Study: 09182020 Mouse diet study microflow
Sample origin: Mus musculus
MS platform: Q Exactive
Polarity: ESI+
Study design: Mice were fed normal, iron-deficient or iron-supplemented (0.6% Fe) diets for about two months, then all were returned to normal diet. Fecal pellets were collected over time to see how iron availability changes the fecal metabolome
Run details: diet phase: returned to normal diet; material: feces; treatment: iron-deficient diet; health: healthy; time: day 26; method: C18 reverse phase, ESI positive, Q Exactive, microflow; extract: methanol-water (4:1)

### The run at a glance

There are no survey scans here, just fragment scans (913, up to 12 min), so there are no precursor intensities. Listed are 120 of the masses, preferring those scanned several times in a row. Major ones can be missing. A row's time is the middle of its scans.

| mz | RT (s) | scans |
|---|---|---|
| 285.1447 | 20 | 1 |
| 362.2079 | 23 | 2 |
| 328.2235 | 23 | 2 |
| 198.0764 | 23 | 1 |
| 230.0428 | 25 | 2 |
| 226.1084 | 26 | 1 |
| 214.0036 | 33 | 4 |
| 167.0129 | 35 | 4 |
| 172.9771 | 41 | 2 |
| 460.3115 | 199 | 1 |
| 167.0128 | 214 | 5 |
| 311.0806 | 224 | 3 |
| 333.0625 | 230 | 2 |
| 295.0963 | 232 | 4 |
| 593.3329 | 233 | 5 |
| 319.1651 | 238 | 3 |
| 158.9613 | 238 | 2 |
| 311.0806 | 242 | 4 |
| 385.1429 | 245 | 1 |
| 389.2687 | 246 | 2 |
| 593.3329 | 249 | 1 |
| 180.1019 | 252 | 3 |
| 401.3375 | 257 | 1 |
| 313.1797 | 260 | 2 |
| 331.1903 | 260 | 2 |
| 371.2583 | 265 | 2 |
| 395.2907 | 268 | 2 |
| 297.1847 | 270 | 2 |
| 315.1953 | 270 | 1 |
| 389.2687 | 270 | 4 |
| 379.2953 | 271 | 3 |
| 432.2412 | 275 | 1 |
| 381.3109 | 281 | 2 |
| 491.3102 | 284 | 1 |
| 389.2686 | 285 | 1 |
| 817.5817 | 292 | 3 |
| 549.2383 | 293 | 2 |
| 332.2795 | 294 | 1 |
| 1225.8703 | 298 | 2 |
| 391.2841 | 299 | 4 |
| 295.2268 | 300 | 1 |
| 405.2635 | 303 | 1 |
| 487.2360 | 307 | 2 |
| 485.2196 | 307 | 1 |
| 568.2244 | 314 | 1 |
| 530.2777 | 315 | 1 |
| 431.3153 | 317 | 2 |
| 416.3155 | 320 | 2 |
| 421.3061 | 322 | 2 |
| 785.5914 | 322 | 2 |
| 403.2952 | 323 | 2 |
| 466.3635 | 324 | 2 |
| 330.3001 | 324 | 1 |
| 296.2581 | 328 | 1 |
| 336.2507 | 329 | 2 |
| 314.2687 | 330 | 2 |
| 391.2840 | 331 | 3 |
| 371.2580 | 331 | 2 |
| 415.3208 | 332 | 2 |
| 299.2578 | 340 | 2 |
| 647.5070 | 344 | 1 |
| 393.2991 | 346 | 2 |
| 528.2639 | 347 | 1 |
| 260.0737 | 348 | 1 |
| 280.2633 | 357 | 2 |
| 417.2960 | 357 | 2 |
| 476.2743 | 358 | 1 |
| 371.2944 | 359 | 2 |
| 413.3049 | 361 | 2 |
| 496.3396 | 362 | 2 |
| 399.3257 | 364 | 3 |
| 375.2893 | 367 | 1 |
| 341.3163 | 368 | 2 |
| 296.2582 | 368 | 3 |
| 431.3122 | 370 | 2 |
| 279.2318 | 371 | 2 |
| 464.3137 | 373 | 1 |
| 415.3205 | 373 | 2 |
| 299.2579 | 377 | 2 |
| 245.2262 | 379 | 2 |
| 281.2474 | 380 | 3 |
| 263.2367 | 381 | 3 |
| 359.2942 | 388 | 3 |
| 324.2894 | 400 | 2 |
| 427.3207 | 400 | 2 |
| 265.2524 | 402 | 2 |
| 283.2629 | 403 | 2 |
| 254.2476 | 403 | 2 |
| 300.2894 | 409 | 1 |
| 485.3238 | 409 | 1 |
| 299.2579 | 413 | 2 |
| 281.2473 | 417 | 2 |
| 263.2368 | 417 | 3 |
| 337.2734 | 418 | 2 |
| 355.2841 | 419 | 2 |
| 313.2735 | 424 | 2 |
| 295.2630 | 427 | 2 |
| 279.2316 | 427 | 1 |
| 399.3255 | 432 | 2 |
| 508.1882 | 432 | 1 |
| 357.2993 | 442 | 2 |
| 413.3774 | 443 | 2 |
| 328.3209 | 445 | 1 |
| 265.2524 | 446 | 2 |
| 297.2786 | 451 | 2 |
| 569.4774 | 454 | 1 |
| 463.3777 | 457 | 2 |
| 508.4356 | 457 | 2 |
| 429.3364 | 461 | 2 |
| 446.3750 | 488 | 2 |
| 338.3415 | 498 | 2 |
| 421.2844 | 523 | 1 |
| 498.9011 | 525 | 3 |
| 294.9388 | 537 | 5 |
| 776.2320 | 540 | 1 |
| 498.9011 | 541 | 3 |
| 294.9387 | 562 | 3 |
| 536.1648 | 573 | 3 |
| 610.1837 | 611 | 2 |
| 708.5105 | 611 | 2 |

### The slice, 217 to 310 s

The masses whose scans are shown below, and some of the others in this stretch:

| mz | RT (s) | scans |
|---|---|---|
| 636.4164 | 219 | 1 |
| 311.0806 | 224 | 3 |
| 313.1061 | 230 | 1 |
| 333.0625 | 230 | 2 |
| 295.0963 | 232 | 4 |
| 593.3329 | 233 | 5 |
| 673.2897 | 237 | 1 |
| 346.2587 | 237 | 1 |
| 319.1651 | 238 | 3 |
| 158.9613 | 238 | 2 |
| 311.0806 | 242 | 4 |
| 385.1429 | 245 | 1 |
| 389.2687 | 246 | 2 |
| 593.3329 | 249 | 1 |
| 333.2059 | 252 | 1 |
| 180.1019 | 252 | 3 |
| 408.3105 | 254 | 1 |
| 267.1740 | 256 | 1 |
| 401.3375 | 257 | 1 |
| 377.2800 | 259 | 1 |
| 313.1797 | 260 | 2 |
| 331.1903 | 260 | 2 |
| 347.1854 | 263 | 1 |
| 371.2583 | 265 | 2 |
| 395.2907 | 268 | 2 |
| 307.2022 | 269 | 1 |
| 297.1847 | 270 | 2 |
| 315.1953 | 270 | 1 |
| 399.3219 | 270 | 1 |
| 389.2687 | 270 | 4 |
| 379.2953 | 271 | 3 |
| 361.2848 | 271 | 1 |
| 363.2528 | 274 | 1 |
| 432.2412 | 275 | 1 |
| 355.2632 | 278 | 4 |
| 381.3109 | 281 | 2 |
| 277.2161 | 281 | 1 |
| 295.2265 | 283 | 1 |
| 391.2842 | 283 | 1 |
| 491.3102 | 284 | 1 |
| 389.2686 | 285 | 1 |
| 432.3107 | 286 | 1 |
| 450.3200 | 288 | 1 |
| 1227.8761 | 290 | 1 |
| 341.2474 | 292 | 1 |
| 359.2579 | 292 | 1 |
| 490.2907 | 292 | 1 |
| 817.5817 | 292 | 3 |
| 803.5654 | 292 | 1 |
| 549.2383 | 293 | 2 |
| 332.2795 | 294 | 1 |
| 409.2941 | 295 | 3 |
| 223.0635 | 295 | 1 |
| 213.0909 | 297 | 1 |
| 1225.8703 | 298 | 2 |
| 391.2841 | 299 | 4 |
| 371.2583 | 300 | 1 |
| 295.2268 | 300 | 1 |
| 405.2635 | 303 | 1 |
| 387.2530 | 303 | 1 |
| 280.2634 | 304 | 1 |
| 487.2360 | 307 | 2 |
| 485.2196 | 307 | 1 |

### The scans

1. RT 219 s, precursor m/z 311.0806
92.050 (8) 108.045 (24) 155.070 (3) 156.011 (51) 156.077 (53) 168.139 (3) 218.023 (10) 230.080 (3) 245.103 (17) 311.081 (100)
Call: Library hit: Sulfadimethoxine; C12H14N4O4S; [M+H]+; COc1cc(NS(=O)(=O)c2ccc(N)cc2)nc(OC)n1. (Benzenoids / Benzene and substituted derivatives).
Peak assignments: 311.081 C12H15N4O4S+ precursor | 245.103 C12H13N4O2+ | 218.023 C6H8N3O4S+ (piece *S(=O)(=O)Nc1cc(OC)nc(OC)n1) | 156.077 C6H10N3O2+ (piece *Nc1cc(OC)nc(OC)n1) | 156.011 C6H6NO2S+ (piece *S(=O)(=O)c1ccc(N)cc1) | 108.045 C6H6NO+ | 92.050 C6H6N+ (piece *c1ccc(N)cc1)

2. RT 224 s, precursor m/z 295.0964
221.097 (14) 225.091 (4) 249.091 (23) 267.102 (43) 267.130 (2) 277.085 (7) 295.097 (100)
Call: Ion formula C18H15O4+; adduct and structure open.
Peak assignments: 295.097 C18H15O4+ precursor | 267.102 C17H15O3+ | 249.091 C17H13O2+ | 225.091 C15H13O2+ | 221.097 C16H13O+

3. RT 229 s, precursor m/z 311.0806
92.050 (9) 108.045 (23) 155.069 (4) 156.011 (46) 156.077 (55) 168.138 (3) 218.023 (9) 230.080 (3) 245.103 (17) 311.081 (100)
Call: [M+H]+ of Sulfadimethoxine (C12H14N4O4S); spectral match. COc1cc(NS(=O)(=O)c2ccc(N)cc2)nc(OC)n1. (Benzene and substituted derivatives).
Peak assignments: 311.081 C12H15N4O4S+ precursor | 245.103 C12H13N4O2+ | 218.023 C6H8N3O4S+ (piece *S(=O)(=O)Nc1cc(OC)nc(OC)n1) | 156.077 C6H10N3O2+ (piece *Nc1cc(OC)nc(OC)n1) | 156.011 C6H6NO2S+ (piece *S(=O)(=O)c1ccc(N)cc1) | 108.045 C6H6NO+ | 92.050 C6H6N+ (piece *c1ccc(N)cc1)

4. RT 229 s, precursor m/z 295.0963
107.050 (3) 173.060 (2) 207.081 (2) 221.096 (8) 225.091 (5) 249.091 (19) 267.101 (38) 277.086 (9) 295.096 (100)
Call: Ion formula C18H15O4+; adduct and structure open.
Peak assignments: 295.096 C18H15O4+ precursor | 277.086 C18H13O3+ | 267.101 C17H15O3+ | 249.091 C17H13O2+ | 225.091 C15H13O2+ | 221.096 C16H13O+ | 207.081 C15H11O+ | 173.060 C11H9O2+ | 107.050 C7H7O+

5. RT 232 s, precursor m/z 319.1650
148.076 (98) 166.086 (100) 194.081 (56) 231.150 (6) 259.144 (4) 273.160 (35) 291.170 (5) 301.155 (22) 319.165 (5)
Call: Ion C17H23N2O4+, likely [M+H]+ of C17H22N2O4; structure open.
Peak assignments: 319.165 C17H23N2O4+ precursor | 301.155 C17H21N2O3+ | 291.170 C16H23N2O3+ | 273.160 C16H21N2O2+ | 259.144 C15H19N2O2+ | 231.150 C14H19N2O+ | 194.081 C10H12NO3+ | 166.086 C9H12NO2+ | 148.076 C9H10NO+

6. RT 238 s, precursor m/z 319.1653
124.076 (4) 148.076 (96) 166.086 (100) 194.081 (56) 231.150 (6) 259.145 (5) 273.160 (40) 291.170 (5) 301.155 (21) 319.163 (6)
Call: Ion C17H23N2O4+, likely [M+H]+ of C17H22N2O4; structure open.
Peak assignments: 319.163 C17H23N2O4+ precursor | 301.155 C17H21N2O3+ | 291.170 C16H23N2O3+ | 273.160 C16H21N2O2+ | 259.145 C15H19N2O2+ | 231.150 C14H19N2O+ | 194.081 C10H12NO3+ | 166.086 C9H12NO2+ | 148.076 C9H10NO+ | 124.076 C7H10NO+

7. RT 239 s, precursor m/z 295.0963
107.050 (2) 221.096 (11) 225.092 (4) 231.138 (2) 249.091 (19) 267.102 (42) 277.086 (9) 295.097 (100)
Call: Ion formula C18H15O4+; adduct and structure open.
Peak assignments: 295.097 C18H15O4+ precursor | 277.086 C18H13O3+ | 267.102 C17H15O3+ | 249.091 C17H13O2+ | 225.092 C15H13O2+ | 221.096 C16H13O+ | 107.050 C7H7O+

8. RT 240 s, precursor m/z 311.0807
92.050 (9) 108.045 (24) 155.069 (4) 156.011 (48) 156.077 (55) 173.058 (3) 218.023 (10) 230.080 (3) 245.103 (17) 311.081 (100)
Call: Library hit: Sulfadimethoxine; C12H14N4O4S; [M+H]+; COc1cc(NS(=O)(=O)c2ccc(N)cc2)nc(OC)n1. (Benzenoids / Benzene and substituted derivatives).
Peak assignments: 311.081 C12H15N4O4S+ precursor | 245.103 C12H13N4O2+ | 218.023 C6H8N3O4S+ (piece *S(=O)(=O)Nc1cc(OC)nc(OC)n1) | 156.077 C6H10N3O2+ (piece *Nc1cc(OC)nc(OC)n1) | 156.011 C6H6NO2S+ (piece *S(=O)(=O)c1ccc(N)cc1) | 108.045 C6H6NO+ | 92.050 C6H6N+ (piece *c1ccc(N)cc1)

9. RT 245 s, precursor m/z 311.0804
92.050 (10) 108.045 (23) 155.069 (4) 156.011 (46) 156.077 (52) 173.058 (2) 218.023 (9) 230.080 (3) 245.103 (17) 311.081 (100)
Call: [M+H]+ of Sulfadimethoxine (C12H14N4O4S); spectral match. COc1cc(NS(=O)(=O)c2ccc(N)cc2)nc(OC)n1 Stereochemistry is not determined. Class: Benzene and substituted derivatives.
Peak assignments: 311.081 C12H15N4O4S+ precursor | 245.103 C12H13N4O2+ | 218.023 C6H8N3O4S+ (piece *S(=O)(=O)Nc1cc(OC)nc(OC)n1) | 156.077 C6H10N3O2+ (piece *Nc1cc(OC)nc(OC)n1) | 156.011 C6H6NO2S+ (piece *S(=O)(=O)c1ccc(N)cc1) | 108.045 C6H6NO+ | 92.050 C6H6N+ (piece *c1ccc(N)cc1)

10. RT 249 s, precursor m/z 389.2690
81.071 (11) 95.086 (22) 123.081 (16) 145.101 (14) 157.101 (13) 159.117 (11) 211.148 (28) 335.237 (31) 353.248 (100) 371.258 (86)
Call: Ion formula C24H37O4+; adduct and structure open. Likely class: Steroids and steroid derivatives.
Peak assignments: 371.258 C24H35O3+ | 353.248 C24H33O2+ | 335.237 C24H31O+ | 211.148 C16H19+ | 159.117 C12H15+ | 157.101 C12H13+ | 145.101 C11H13+ | 123.081 C8H11O+ | 95.086 C7H11+ | 81.071 C6H9+

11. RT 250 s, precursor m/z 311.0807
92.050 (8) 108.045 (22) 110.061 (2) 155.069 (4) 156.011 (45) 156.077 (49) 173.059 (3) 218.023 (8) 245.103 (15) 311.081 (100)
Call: [M+H]+ of Sulfadimethoxine (C12H14N4O4S); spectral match. COc1cc(NS(=O)(=O)c2ccc(N)cc2)nc(OC)n1. (Benzenoids > Benzene and substituted derivatives).
Peak assignments: 311.081 C12H15N4O4S+ precursor | 245.103 C12H13N4O2+ | 218.023 C6H8N3O4S+ (piece *S(=O)(=O)Nc1cc(OC)nc(OC)n1) | 156.077 C6H10N3O2+ (piece *Nc1cc(OC)nc(OC)n1) | 156.011 C6H6NO2S+ (piece *S(=O)(=O)c1ccc(N)cc1) | 110.061 C6H8NO+ | 108.045 C6H6NO+ | 92.050 C6H6N+ (piece *c1ccc(N)cc1)

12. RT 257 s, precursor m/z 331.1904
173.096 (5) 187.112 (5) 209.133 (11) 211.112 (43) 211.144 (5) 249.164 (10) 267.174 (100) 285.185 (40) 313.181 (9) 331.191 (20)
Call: [M+H]+ of C20H26O4; a weak lead is 15-Hydroxy-7-oxodehydroabietic acid, CC(C)(O)c1ccc2c(c1)C(=O)CC1C(C)(C(=O)O)CCCC21C or something close to it. Likely class: Prenol lipids.
Chance of each structure for C20H26O4 [M+H]+: 15-Hydroxy-7-oxodehydroabietic acid, CC(C)(O)c1ccc2c(c1)C(=O)CC1C(C)(C(=O)O)CCCC21C (24%) | C=C(CO)c1ccc2c(c1)C(O)CC1C(C)(C(=O)O)CCCC21C (12%) | something else (64%)
Peak assignments: 331.191 C20H27O4+ precursor | 313.181 C20H25O3+ | 285.185 C19H25O2+ | 267.174 C19H23O+ | 249.164 C19H21+ | 211.112 C15H15O+ | 209.133 C16H17+ | 187.112 C13H15O+ | 173.096 C12H13O+

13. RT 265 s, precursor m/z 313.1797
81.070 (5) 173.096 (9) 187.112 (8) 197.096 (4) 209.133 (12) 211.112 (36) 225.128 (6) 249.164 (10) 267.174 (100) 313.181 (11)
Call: Appears at about the same time as scan 12, and together they fit one molecule, C20H26O4, as [M+H]+ there and [M+H-H2O]+ here. So this ion is probably C20H25O3+.
Peak assignments: 313.181 C20H25O3+ precursor | 267.174 C19H23O+ | 249.164 C19H21+ | 225.128 C16H17O+ | 211.112 C15H15O+ | 209.133 C16H17+ | 197.096 C14H13O+ | 187.112 C13H15O+ | 173.096 C12H13O+ | 81.070 C6H9+

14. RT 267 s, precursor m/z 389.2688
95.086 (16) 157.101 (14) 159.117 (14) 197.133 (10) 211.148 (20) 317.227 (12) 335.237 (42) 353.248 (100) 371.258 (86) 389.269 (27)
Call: Ion formula C24H37O4+; adduct and structure open. Likely class: Steroids and steroid derivatives.
Peak assignments: 389.269 C24H37O4+ precursor | 371.258 C24H35O3+ | 353.248 C24H33O2+ | 335.237 C24H31O+ | 317.227 C24H29+ | 211.148 C16H19+ | 197.133 C15H17+ | 159.117 C12H15+ | 157.101 C12H13+ | 95.086 C7H11+

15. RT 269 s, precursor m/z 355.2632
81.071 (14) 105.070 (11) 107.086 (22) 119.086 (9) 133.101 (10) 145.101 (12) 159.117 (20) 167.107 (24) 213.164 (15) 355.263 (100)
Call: Ion formula C24H35O2+; adduct and structure open. Likely class: Steroids and steroid derivatives.
Peak assignments: 355.263 C24H35O2+ precursor | 213.164 C16H21+ | 167.107 C10H15O2+ | 159.117 C12H15+ | 145.101 C11H13+ | 133.101 C10H13+ | 119.086 C9H11+ | 107.086 C8H11+ | 105.070 C8H9+ | 81.071 C6H9+

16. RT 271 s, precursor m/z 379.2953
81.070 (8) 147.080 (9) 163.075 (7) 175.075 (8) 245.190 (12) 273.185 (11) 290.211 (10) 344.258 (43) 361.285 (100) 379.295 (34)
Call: Ion C22H39N2O3+, likely [M+H]+ of C22H38N2O3; structure open.
Peak assignments: 379.295 C22H39N2O3+ precursor | 361.285 C22H37N2O2+ | 344.258 C22H34NO2+ | 290.211 C18H28NO2+ | 245.190 C17H25O+ | 175.075 C11H11O2+ | 163.075 C10H11O2+ | 147.080 C10H11O+ | 81.070 C6H9+

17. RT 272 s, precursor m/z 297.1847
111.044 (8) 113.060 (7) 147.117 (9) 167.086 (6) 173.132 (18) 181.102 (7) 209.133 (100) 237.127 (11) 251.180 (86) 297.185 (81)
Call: Ion C20H25O2+, likely [M+H]+ of C20H24O2; structure open.
Chance of each structure for C20H24O2 [M+H]+: CC(C)c1ccc2c(c1)CCC1C3=C(CCC21C)C(=O)OC3 (44%) | something else (56%)
Peak assignments: 297.185 C20H25O2+ precursor | 251.180 C19H23+ | 237.127 C17H17O+ | 209.133 C16H17+ | 181.102 C14H13+ | 173.132 C13H17+ | 167.086 C13H11+ | 147.117 C11H15+ | 113.060 C6H9O2+ | 111.044 C6H7O2+

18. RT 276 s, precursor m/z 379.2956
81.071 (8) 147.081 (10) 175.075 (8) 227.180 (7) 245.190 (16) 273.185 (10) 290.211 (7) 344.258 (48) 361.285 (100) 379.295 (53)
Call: Ion C22H39N2O3+, likely [M+H]+ of C22H38N2O3; structure open.
Peak assignments: 379.295 C22H39N2O3+ precursor | 361.285 C22H37N2O2+ | 344.258 C22H34NO2+ | 245.190 C17H25O+ | 175.075 C11H11O2+ | 147.081 C10H11O+ | 81.071 C6H9+

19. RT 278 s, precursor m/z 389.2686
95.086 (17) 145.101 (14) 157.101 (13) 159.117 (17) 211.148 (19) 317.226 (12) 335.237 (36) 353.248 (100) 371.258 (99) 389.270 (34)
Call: Ion formula C24H37O4+; adduct and structure open. Likely class: Steroids and steroid derivatives.
Peak assignments: 389.270 C24H37O4+ precursor | 371.258 C24H35O3+ | 353.248 C24H33O2+ | 335.237 C24H31O+ | 211.148 C16H19+ | 159.117 C12H15+ | 157.101 C12H13+ | 145.101 C11H13+ | 95.086 C7H11+

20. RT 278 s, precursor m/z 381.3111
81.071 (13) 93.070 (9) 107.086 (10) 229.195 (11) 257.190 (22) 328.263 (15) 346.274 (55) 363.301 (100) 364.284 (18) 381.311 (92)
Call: Ion C22H41N2O3+, likely [M+H]+ of C22H40N2O3; structure open.
Chance of each structure for C22H40N2O3 [M+H]+: CCCCCC(O)C=CC1CCC(=O)C1CCCCC(=O)NCCCCN (in silico) (13%) | something else (87%)
Peak assignments: 381.311 C22H41N2O3+ precursor | 364.284 C22H38NO3+ | 363.301 C22H39N2O2+ | 346.274 C22H36NO2+ | 328.263 C22H34NO+ | 107.086 C8H11+ | 93.070 C7H9+ | 81.071 C6H9+

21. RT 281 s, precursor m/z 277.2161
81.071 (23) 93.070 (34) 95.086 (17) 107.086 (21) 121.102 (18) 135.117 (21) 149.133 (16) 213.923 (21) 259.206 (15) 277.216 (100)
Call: Ion formula C18H29O2+; adduct and structure open.
Peak assignments: 277.216 C18H29O2+ precursor | 259.206 C18H27O+ | 149.133 C11H17+ | 107.086 C8H11+ | 95.086 C7H11+ | 93.070 C7H9+ | 81.071 C6H9+

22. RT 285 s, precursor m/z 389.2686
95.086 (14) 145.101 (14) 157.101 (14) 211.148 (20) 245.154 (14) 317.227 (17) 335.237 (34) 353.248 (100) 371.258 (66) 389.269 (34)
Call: Ion formula C24H37O4+; adduct and structure open. Likely class: Steroids and steroid derivatives.
Peak assignments: 389.269 C24H37O4+ precursor | 371.258 C24H35O3+ | 353.248 C24H33O2+ | 335.237 C24H31O+ | 317.227 C24H29+ | 245.154 C16H21O2+ | 211.148 C16H19+ | 157.101 C12H13+ | 145.101 C11H13+ | 95.086 C7H11+

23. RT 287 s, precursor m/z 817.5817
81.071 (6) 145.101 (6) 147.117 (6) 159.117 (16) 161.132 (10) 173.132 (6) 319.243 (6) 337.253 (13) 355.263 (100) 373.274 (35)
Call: Ion formula C48H81O10+; adduct and structure open. Likely class: Steroids and steroid derivatives.
Peak assignments: 373.274 C24H37O3+ | 355.263 C24H35O2+ | 337.253 C24H33O+ | 319.243 C24H31+ | 173.132 C13H17+ | 161.132 C12H17+ | 159.117 C12H15+ | 147.117 C11H15+ | 145.101 C11H13+ | 81.071 C6H9+

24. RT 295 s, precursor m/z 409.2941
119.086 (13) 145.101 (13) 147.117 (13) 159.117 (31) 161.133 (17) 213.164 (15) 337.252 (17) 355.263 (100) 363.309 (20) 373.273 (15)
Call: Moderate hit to Muricholic acid, CC(CCC(=O)O)C1CCC2C3C(O)C(O)C4CC(O)CCC4(C)C3CCC12C; C24H40O5 as [M+H]+. The formula is firmer than the structure. The spectrum does not separate it from cholic acid (CC(CCC(=O)O)C1CCC2C3C(O)CC4CC(O)CCC4(C)C3CC(O)C12C). Belongs to Lipids and lipid-like molecules / Steroids and steroid derivatives.
Peak assignments: 355.263 C24H35O2+ | 213.164 C16H21+ | 161.133 C12H17+ | 159.117 C12H15+ | 147.117 C11H15+ | 145.101 C11H13+ | 119.086 C9H11+

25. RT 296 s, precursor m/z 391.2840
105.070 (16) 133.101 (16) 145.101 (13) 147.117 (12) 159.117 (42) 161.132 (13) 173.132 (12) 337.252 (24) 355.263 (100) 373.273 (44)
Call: Comes out with scan 24, and together they fit one molecule, C24H40O5, as [M+H]+ there and [M+H-H2O]+ here. That would make the ion C24H39O4+.
Peak assignments: 373.273 C24H37O3+ | 355.263 C24H35O2+ | 337.252 C24H33O+ | 173.132 C13H17+ | 161.132 C12H17+ | 159.117 C12H15+ | 147.117 C11H15+ | 145.101 C11H13+ | 133.101 C10H13+ | 105.070 C8H9+

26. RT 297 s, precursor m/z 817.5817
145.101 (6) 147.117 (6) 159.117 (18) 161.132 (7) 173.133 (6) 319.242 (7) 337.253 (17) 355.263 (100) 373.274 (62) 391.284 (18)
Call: Elutes with scan 24, and together they fit one molecule, C24H40O5, as [M+H]+ there and [2M+H]+ here. The ion is then C48H81O10+.
Peak assignments: 391.284 C24H39O4+ | 373.274 C24H37O3+ | 355.263 C24H35O2+ | 337.253 C24H33O+ | 319.242 C24H31+ | 173.133 C13H17+ | 161.132 C12H17+ | 159.117 C12H15+ | 147.117 C11H15+ | 145.101 C11H13+

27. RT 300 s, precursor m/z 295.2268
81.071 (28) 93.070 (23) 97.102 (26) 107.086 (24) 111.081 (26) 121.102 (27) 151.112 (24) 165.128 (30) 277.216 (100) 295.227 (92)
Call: Ion formula C18H31O3+; adduct and structure open.
Peak assignments: 295.227 C18H31O3+ precursor | 277.216 C18H29O2+ | 165.128 C11H17O+ | 151.112 C10H15O+ | 111.081 C7H11O+ | 107.086 C8H11+ | 97.102 C7H13+ | 93.070 C7H9+ | 81.071 C6H9+

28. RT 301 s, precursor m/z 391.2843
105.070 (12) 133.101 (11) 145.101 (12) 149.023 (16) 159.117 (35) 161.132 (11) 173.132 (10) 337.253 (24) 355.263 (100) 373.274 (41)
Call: Appears at about the same time as scan 24, and together they fit one molecule, C24H40O5, as [M+H]+ there and [M+H-H2O]+ here. So this ion is probably C24H39O4+.
Peak assignments: 373.274 C24H37O3+ | 355.263 C24H35O2+ | 337.253 C24H33O+ | 173.132 C13H17+ | 161.132 C12H17+ | 159.117 C12H15+ | 149.023 C8H5O3+ | 145.101 C11H13+ | 133.101 C10H13+ | 105.070 C8H9+

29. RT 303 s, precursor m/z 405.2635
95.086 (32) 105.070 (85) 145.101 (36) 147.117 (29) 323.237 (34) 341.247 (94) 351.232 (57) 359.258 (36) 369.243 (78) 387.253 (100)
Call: Ion formula C24H37O5+; adduct and structure open. Likely class: Steroids and steroid derivatives.
Peak assignments: 387.253 C24H35O4+ | 369.243 C24H33O3+ | 359.258 C23H35O3+ | 351.232 C24H31O2+ | 341.247 C23H33O2+ | 323.237 C23H31O+ | 147.117 C11H15+ | 145.101 C11H13+ | 105.070 C8H9+ | 95.086 C7H11+

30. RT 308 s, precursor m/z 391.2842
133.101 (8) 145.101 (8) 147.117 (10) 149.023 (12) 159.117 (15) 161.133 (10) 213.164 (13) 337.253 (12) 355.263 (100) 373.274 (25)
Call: This mass peaks at the same time as that of scan 24, and the two masses fit one molecule, C24H40O5, as [M+H]+ there and [M+H-H2O]+ here. Going by this scan only: cholic acid, C24H40O5, [M+H-H2O]+, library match (level 2). SMILES CC(CCC(=O)O)C1CCC2C3C(O)CC4CC(O)CCC4(C)C3CC(O)C12C. (Lipids and lipid-like molecules / Steroids and steroid derivatives).
Peak assignments: 373.274 C24H37O3+ | 355.263 C24H35O2+ | 337.253 C24H33O+ | 213.164 C16H21+ | 161.133 C12H17+ | 159.117 C12H15+ | 149.023 C8H5O3+ | 147.117 C11H15+ | 145.101 C11H13+ | 133.101 C10H13+

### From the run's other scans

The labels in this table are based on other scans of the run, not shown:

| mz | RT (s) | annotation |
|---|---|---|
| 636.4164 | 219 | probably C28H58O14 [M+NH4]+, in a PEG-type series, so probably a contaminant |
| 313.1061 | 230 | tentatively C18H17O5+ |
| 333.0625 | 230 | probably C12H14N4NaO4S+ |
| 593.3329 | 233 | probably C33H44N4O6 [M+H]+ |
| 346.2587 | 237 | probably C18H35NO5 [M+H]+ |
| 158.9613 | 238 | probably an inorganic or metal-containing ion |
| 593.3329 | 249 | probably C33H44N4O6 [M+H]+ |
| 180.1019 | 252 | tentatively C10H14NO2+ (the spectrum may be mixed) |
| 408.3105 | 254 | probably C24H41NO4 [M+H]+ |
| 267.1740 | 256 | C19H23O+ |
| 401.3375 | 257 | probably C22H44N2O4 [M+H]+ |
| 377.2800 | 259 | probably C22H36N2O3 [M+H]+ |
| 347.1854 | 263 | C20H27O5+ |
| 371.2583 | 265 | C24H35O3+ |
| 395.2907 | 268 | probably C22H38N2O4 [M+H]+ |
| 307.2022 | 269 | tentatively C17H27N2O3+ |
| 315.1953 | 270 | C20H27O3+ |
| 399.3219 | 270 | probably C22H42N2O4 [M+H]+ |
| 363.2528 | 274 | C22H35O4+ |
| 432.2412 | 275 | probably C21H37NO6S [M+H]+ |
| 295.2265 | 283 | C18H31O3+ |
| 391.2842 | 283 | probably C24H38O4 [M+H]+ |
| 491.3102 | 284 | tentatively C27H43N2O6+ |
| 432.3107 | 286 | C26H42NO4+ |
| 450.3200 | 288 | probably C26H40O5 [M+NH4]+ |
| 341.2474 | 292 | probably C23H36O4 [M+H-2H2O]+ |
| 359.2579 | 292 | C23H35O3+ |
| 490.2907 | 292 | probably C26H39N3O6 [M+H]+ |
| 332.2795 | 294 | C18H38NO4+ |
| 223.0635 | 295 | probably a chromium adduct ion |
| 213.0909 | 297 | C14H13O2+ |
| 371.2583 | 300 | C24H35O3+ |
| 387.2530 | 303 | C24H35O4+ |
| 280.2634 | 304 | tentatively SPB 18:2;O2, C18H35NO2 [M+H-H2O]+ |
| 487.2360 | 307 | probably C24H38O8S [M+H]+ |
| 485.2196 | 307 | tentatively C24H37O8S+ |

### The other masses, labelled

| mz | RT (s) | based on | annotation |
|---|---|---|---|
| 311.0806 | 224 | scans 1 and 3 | putatively Sulfadimethoxine, C12H14N4O4S [M+H]+, often an added standard |
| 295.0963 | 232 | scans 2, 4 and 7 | C18H15O4+ |
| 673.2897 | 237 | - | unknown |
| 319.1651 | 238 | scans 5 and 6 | probably C17H22N2O4 [M+H]+ |
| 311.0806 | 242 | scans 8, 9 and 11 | putatively Sulfadimethoxine, C12H14N4O4S [M+H]+, often an added standard |
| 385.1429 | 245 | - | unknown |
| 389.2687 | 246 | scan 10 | C24H37O4+ |
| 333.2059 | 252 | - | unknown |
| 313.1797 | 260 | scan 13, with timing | probably [M+H-H2O]+ of the molecule that gives 331.1903 (tentatively 15-Hydroxy-7-oxodehydroabietic acid or an isomer) |
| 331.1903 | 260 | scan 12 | tentatively 15-Hydroxy-7-oxodehydroabietic acid or an isomer, C20H26O4 [M+H]+ |
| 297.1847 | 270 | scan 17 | probably C20H24O2 [M+H]+ |
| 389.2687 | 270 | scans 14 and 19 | C24H37O4+ |
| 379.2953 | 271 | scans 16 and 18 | probably C22H38N2O3 [M+H]+ |
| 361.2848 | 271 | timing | probably [M+H-H2O]+ of the molecule that gives 379.2953 (C22H38N2O3) |
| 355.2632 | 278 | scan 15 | C24H35O2+ |
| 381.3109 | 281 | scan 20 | probably C22H40N2O3 [M+H]+ |
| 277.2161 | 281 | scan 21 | C18H29O2+ |
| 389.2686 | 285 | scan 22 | C24H37O4+ |
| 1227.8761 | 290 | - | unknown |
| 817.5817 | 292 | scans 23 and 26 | C48H81O10+ |
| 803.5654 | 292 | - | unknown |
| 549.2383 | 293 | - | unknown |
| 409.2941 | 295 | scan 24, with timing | tentatively Muricholic acid or an isomer, C24H40O5 [M+H]+, though it may just be [M+H]+ of the molecule that gives 391.2841 (putatively cholic acid) |
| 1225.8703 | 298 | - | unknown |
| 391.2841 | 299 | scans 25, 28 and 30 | putatively cholic acid, C24H40O5 [M+H-H2O]+ |
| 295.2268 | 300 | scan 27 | C18H31O3+ |
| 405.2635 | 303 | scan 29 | C24H37O5+ |

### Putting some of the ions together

- At 260 s, 2 masses probably come from one molecule, tentatively 15-Hydroxy-7-oxodehydroabietic acid or an isomer (C20H26O4): 331.1903 [M+H]+ and 313.1797 [M+H-H2O]+.
- At 271 s, 2 masses probably come from one molecule, C22H38N2O3: 379.2953 [M+H]+ and 361.2848 [M+H-H2O]+.